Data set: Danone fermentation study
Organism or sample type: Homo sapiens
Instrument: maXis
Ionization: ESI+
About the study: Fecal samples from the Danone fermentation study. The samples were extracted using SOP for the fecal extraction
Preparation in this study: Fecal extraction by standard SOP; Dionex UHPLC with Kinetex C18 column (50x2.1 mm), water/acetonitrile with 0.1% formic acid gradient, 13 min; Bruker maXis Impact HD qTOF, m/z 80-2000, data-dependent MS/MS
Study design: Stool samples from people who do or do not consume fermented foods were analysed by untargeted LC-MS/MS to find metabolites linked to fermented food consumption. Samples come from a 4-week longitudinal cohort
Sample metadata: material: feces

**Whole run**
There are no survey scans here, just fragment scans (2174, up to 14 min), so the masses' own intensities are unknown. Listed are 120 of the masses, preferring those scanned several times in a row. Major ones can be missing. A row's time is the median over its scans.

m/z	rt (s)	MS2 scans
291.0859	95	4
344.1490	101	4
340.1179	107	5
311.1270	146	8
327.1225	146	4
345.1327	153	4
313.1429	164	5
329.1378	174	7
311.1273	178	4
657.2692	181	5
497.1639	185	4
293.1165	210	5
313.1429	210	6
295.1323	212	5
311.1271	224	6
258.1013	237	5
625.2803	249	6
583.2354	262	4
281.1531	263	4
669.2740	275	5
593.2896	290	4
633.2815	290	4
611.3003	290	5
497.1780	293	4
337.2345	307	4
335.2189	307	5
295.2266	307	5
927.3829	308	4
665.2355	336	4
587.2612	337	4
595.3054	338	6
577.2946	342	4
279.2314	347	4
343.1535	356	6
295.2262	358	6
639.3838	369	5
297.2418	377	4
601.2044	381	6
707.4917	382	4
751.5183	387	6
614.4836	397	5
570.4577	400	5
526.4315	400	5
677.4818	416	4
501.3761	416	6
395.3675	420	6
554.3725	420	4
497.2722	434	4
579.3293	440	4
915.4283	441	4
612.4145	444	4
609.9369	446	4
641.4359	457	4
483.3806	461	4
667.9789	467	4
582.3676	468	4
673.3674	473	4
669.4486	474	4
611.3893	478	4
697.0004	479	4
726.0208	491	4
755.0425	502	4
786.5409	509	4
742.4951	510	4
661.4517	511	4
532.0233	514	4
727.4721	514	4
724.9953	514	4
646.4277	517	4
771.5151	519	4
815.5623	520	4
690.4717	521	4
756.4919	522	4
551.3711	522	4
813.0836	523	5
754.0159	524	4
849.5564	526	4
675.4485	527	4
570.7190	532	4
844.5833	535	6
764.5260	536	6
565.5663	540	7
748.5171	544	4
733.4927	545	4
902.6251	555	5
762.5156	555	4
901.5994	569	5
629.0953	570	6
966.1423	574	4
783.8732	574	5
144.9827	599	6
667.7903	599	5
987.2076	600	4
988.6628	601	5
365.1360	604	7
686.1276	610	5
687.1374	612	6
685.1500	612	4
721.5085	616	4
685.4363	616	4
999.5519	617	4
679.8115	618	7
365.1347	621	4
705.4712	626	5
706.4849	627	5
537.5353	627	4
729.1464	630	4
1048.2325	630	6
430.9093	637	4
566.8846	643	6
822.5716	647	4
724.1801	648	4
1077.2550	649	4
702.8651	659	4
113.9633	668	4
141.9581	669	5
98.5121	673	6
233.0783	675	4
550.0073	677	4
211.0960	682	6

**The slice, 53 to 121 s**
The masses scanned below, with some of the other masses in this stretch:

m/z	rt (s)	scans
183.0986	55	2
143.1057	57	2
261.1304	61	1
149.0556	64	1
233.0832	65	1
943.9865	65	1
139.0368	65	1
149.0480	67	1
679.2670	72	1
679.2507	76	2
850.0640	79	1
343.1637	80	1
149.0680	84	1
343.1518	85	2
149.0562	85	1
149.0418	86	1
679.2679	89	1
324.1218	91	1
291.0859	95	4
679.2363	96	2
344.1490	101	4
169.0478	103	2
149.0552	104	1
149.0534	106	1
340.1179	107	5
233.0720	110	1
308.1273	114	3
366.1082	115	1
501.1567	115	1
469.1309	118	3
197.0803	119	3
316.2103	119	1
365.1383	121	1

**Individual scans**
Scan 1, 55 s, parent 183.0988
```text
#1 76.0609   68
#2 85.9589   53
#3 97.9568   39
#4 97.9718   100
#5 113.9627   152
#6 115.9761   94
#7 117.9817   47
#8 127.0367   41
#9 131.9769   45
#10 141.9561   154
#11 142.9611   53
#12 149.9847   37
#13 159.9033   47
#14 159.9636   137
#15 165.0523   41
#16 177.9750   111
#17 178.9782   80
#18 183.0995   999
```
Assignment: Likely inorganic or metal-containing ion.

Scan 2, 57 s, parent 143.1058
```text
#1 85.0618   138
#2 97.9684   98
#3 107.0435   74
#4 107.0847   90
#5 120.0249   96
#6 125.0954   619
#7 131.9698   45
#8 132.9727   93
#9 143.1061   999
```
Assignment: Composition C8H15O2+; not identified further. This scan alone may not settle the call.
Assigned peaks:
- 107.0847 = C8H11+ loss of 2 H2O
- 125.0954 = C8H13O+ loss of H2O
- 143.1061 = C8H15O2+ (precursor)

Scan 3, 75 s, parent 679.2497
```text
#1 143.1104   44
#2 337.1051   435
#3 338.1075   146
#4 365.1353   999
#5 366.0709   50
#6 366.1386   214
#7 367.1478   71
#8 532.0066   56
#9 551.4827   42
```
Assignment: Formula candidates: C35H39N2O12+ 0.10. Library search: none.

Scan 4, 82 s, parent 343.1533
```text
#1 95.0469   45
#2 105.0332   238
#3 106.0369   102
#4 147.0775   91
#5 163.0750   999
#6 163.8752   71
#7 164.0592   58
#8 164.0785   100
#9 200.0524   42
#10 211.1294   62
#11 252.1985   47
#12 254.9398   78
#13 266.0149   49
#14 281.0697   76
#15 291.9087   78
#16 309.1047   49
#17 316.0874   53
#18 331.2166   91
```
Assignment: [M+H]+ of C20H22O5, probably Di(propylene glycol) dibenzoate, CC(COCC(C)OC(=O)c1ccccc1)OC(=O)c1ccccc1. This scan alone may not settle the call.
Assigned peaks:
- 105.0332 = C7H5O+ benzoyl
- 163.0750 = C10H11O2+ from *CC(C)OC(=O)c1ccccc1
Chance of each structure for C20H22O5 [M+H]+:
- Di(propylene glycol) dibenzoate, CC(COCC(C)OC(=O)c1ccccc1)OC(=O)c1ccccc1 73%
- 2-(2-benzoyloxypropoxy)propyl benzoate, CC(COC(=O)c1ccccc1)OCC(C)OC(=O)c1ccccc1 5%
- something else 22%

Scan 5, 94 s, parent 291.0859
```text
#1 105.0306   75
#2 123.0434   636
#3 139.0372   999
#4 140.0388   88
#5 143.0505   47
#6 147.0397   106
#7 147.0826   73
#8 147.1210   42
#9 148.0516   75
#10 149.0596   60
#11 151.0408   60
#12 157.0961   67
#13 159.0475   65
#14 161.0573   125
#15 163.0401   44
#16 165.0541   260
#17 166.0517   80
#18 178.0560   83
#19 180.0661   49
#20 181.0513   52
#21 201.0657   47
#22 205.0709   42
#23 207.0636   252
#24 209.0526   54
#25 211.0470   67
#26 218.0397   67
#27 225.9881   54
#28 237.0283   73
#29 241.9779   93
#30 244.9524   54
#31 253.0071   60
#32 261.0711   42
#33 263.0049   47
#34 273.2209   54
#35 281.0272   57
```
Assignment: Composition C15H15O6+; not identified further. This scan alone may not settle the call.

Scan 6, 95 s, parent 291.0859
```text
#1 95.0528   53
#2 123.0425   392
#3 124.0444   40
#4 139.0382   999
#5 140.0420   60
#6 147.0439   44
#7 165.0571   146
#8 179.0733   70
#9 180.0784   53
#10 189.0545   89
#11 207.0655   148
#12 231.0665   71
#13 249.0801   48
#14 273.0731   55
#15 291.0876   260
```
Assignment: Composition C15H15O6+; not identified further. This scan alone may not settle the call.
Assigned peaks:
- 139.0382 = C7H7O3+
- 147.0439 = C9H7O2+
- 189.0545 = C11H9O3+
- 207.0655 = C11H11O4+ loss of C4H4O2
- 291.0876 = C15H15O6+ (precursor)
Chance of each structure for C15H14O6 [M+H]+:
- epicatechin, Oc1cc(O)c2c(c1)OC(c1ccc(O)c(O)c1)C(O)C2 32%
- 2-(2,3-dihydroxyphenyl)-3,4-dihydro-2H-chromene-3,5,7-triol, Oc1cc(O)c2c(c1)OC(c1cccc(O)c1O)C(O)C2 4%
- something else 64%

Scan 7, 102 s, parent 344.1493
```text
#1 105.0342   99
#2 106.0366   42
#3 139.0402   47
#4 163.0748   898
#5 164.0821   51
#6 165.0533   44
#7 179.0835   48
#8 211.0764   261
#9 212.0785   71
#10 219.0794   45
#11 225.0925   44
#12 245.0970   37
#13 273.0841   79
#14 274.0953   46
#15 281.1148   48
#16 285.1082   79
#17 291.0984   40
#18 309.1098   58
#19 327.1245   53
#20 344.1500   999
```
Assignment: Composition C19H22NO5+; not identified further.
Assigned peaks:
- 105.0342 = C7H5O+
- 163.0748 = C10H11O2+
- 219.0794 = C16H11O+
- 245.0970 = C18H13O+
- 344.1500 = C19H22NO5+ (precursor)

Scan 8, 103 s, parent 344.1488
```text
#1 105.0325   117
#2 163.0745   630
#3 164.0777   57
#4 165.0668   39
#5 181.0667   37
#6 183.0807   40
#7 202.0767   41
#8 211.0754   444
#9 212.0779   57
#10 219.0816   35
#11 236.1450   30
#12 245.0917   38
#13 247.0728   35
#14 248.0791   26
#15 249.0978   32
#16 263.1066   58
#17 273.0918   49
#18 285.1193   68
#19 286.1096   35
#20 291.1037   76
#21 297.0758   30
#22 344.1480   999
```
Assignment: Composition C19H22NO5+; not identified further.
Assigned peaks:
- 105.0325 = C7H5O+
- 163.0745 = C10H11O2+
- 183.0807 = C13H11O+
- 211.0754 = C14H11O2+
- 263.1066 = C18H15O2+
- 273.0918 = C19H13O2+
- 344.1480 = C19H22NO5+ (precursor)

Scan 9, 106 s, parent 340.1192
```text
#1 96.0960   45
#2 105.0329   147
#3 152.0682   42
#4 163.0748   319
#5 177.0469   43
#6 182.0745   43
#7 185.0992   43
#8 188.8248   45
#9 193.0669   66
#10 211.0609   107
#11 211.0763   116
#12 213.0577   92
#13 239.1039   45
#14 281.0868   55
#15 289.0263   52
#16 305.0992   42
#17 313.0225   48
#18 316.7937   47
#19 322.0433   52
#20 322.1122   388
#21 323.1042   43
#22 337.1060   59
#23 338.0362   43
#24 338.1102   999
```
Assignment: Tentative composition C19H18NO5+. This scan alone may not settle the call.

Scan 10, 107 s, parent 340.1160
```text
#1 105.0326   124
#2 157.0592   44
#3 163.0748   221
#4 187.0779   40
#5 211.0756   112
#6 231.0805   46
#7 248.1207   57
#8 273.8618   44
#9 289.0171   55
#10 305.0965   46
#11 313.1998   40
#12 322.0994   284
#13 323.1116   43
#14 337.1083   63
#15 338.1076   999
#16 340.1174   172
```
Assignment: Tentative composition C19H18NO5+. This scan alone may not settle the call. Some main peaks are unassigned, so the spectrum may be mixed.

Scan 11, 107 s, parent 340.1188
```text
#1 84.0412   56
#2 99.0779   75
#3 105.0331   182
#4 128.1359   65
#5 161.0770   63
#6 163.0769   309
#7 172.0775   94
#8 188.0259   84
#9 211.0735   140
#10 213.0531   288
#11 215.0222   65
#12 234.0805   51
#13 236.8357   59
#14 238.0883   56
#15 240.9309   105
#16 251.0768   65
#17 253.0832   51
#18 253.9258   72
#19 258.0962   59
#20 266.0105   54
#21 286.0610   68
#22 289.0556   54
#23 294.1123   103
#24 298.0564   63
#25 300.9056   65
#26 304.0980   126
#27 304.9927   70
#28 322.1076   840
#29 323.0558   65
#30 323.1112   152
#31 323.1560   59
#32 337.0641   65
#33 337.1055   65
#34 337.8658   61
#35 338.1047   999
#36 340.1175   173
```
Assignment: Tentative composition C19H18NO5+. This scan alone may not settle the call.

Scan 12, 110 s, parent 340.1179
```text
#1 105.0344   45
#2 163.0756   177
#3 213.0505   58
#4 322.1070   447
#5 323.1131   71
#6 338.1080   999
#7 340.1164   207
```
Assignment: Tentative composition C19H18NO5+. This scan alone may not settle the call.

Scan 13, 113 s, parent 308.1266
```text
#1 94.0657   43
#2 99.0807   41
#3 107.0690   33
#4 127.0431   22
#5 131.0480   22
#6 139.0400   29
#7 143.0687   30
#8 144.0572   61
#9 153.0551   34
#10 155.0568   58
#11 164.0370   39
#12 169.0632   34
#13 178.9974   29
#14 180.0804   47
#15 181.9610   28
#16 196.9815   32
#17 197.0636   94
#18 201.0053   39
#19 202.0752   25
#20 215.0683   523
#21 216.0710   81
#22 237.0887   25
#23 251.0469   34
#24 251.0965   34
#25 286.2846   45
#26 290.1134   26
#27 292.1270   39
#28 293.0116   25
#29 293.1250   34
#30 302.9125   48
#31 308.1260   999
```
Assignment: Tentative composition C19H18NO3+. This scan alone may not settle the call.

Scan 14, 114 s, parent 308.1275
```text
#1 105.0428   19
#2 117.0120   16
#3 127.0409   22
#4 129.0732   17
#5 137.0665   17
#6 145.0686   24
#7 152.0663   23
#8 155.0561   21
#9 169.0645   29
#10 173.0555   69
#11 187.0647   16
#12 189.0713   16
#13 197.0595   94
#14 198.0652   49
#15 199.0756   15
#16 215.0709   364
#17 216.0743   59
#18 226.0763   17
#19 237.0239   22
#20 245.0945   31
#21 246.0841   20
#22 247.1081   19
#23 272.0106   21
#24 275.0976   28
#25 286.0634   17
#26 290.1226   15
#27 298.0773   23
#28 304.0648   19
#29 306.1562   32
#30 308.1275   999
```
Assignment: Tentative composition C19H18NO3+.
Assigned peaks:
- 169.0645 = C12H9O+
- 197.0595 = C13H9O2+
- 199.0756 = C13H11O2+
- 215.0709 = C13H11O3+ loss of C6H7N
- 245.0945 = C18H13O+ loss of CH5NO2
- 308.1275 = C19H18NO3+ (precursor)

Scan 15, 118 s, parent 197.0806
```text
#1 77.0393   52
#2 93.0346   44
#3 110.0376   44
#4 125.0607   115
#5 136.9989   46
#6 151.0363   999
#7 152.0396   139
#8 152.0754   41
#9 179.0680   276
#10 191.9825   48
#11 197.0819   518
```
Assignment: Composition C10H13O4+; not identified further. This scan alone may not settle the call. Some main peaks are unassigned, so the spectrum may be mixed.

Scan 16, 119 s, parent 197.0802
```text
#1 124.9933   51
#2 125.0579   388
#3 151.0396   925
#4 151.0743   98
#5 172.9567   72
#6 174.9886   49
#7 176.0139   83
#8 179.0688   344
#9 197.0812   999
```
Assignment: Ion C10H13O4+, likely [M+H]+ of C10H12O4; structure open. This scan alone may not settle the call.
Assigned peaks:
- 151.0396 = C8H7O3+ loss of C2H6O
- 151.0743 = C9H11O2+ loss of CH2O2
- 197.0812 = C10H13O4+ (precursor)
Chance of each structure for C10H12O4 [M+H]+:
- beta-Hydroxypropiovanillone, COc1cc(C(=O)CCO)ccc1O 31%
- Ethyl vanillate, CCOC(=O)c1ccc(O)c(OC)c1 7%
- 2,4'-dihydroxy-3'-methoxypropiophenone, COc1cc(C(=O)C(C)O)ccc1O 3%
- something else 59%

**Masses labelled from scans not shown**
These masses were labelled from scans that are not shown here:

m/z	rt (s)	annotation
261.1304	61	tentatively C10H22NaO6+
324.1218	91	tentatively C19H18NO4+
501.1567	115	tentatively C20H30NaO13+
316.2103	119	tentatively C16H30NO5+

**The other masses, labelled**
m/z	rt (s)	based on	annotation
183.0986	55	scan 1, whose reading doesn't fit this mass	unknown
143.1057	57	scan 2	probably C8H15O2+
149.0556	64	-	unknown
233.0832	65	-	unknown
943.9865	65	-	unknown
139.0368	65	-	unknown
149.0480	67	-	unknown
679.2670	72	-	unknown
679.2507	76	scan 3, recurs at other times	unknown (perhaps background, or a peak's tail)
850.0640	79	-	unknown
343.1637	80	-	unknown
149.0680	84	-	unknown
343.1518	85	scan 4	likely Di(propylene glycol) dibenzoate, C20H22O5 [M+H]+, usually a lab contaminant
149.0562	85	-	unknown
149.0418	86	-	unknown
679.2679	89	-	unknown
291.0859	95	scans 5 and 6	probably C15H15O6+
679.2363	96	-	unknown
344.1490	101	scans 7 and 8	C19H22NO5+
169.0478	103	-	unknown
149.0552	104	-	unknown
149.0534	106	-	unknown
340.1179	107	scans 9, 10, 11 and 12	tentatively C19H18NO5+
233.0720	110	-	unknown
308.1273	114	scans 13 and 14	tentatively C19H18NO3+
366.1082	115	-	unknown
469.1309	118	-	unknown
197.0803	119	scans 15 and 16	probably C10H12O4 [M+H]+
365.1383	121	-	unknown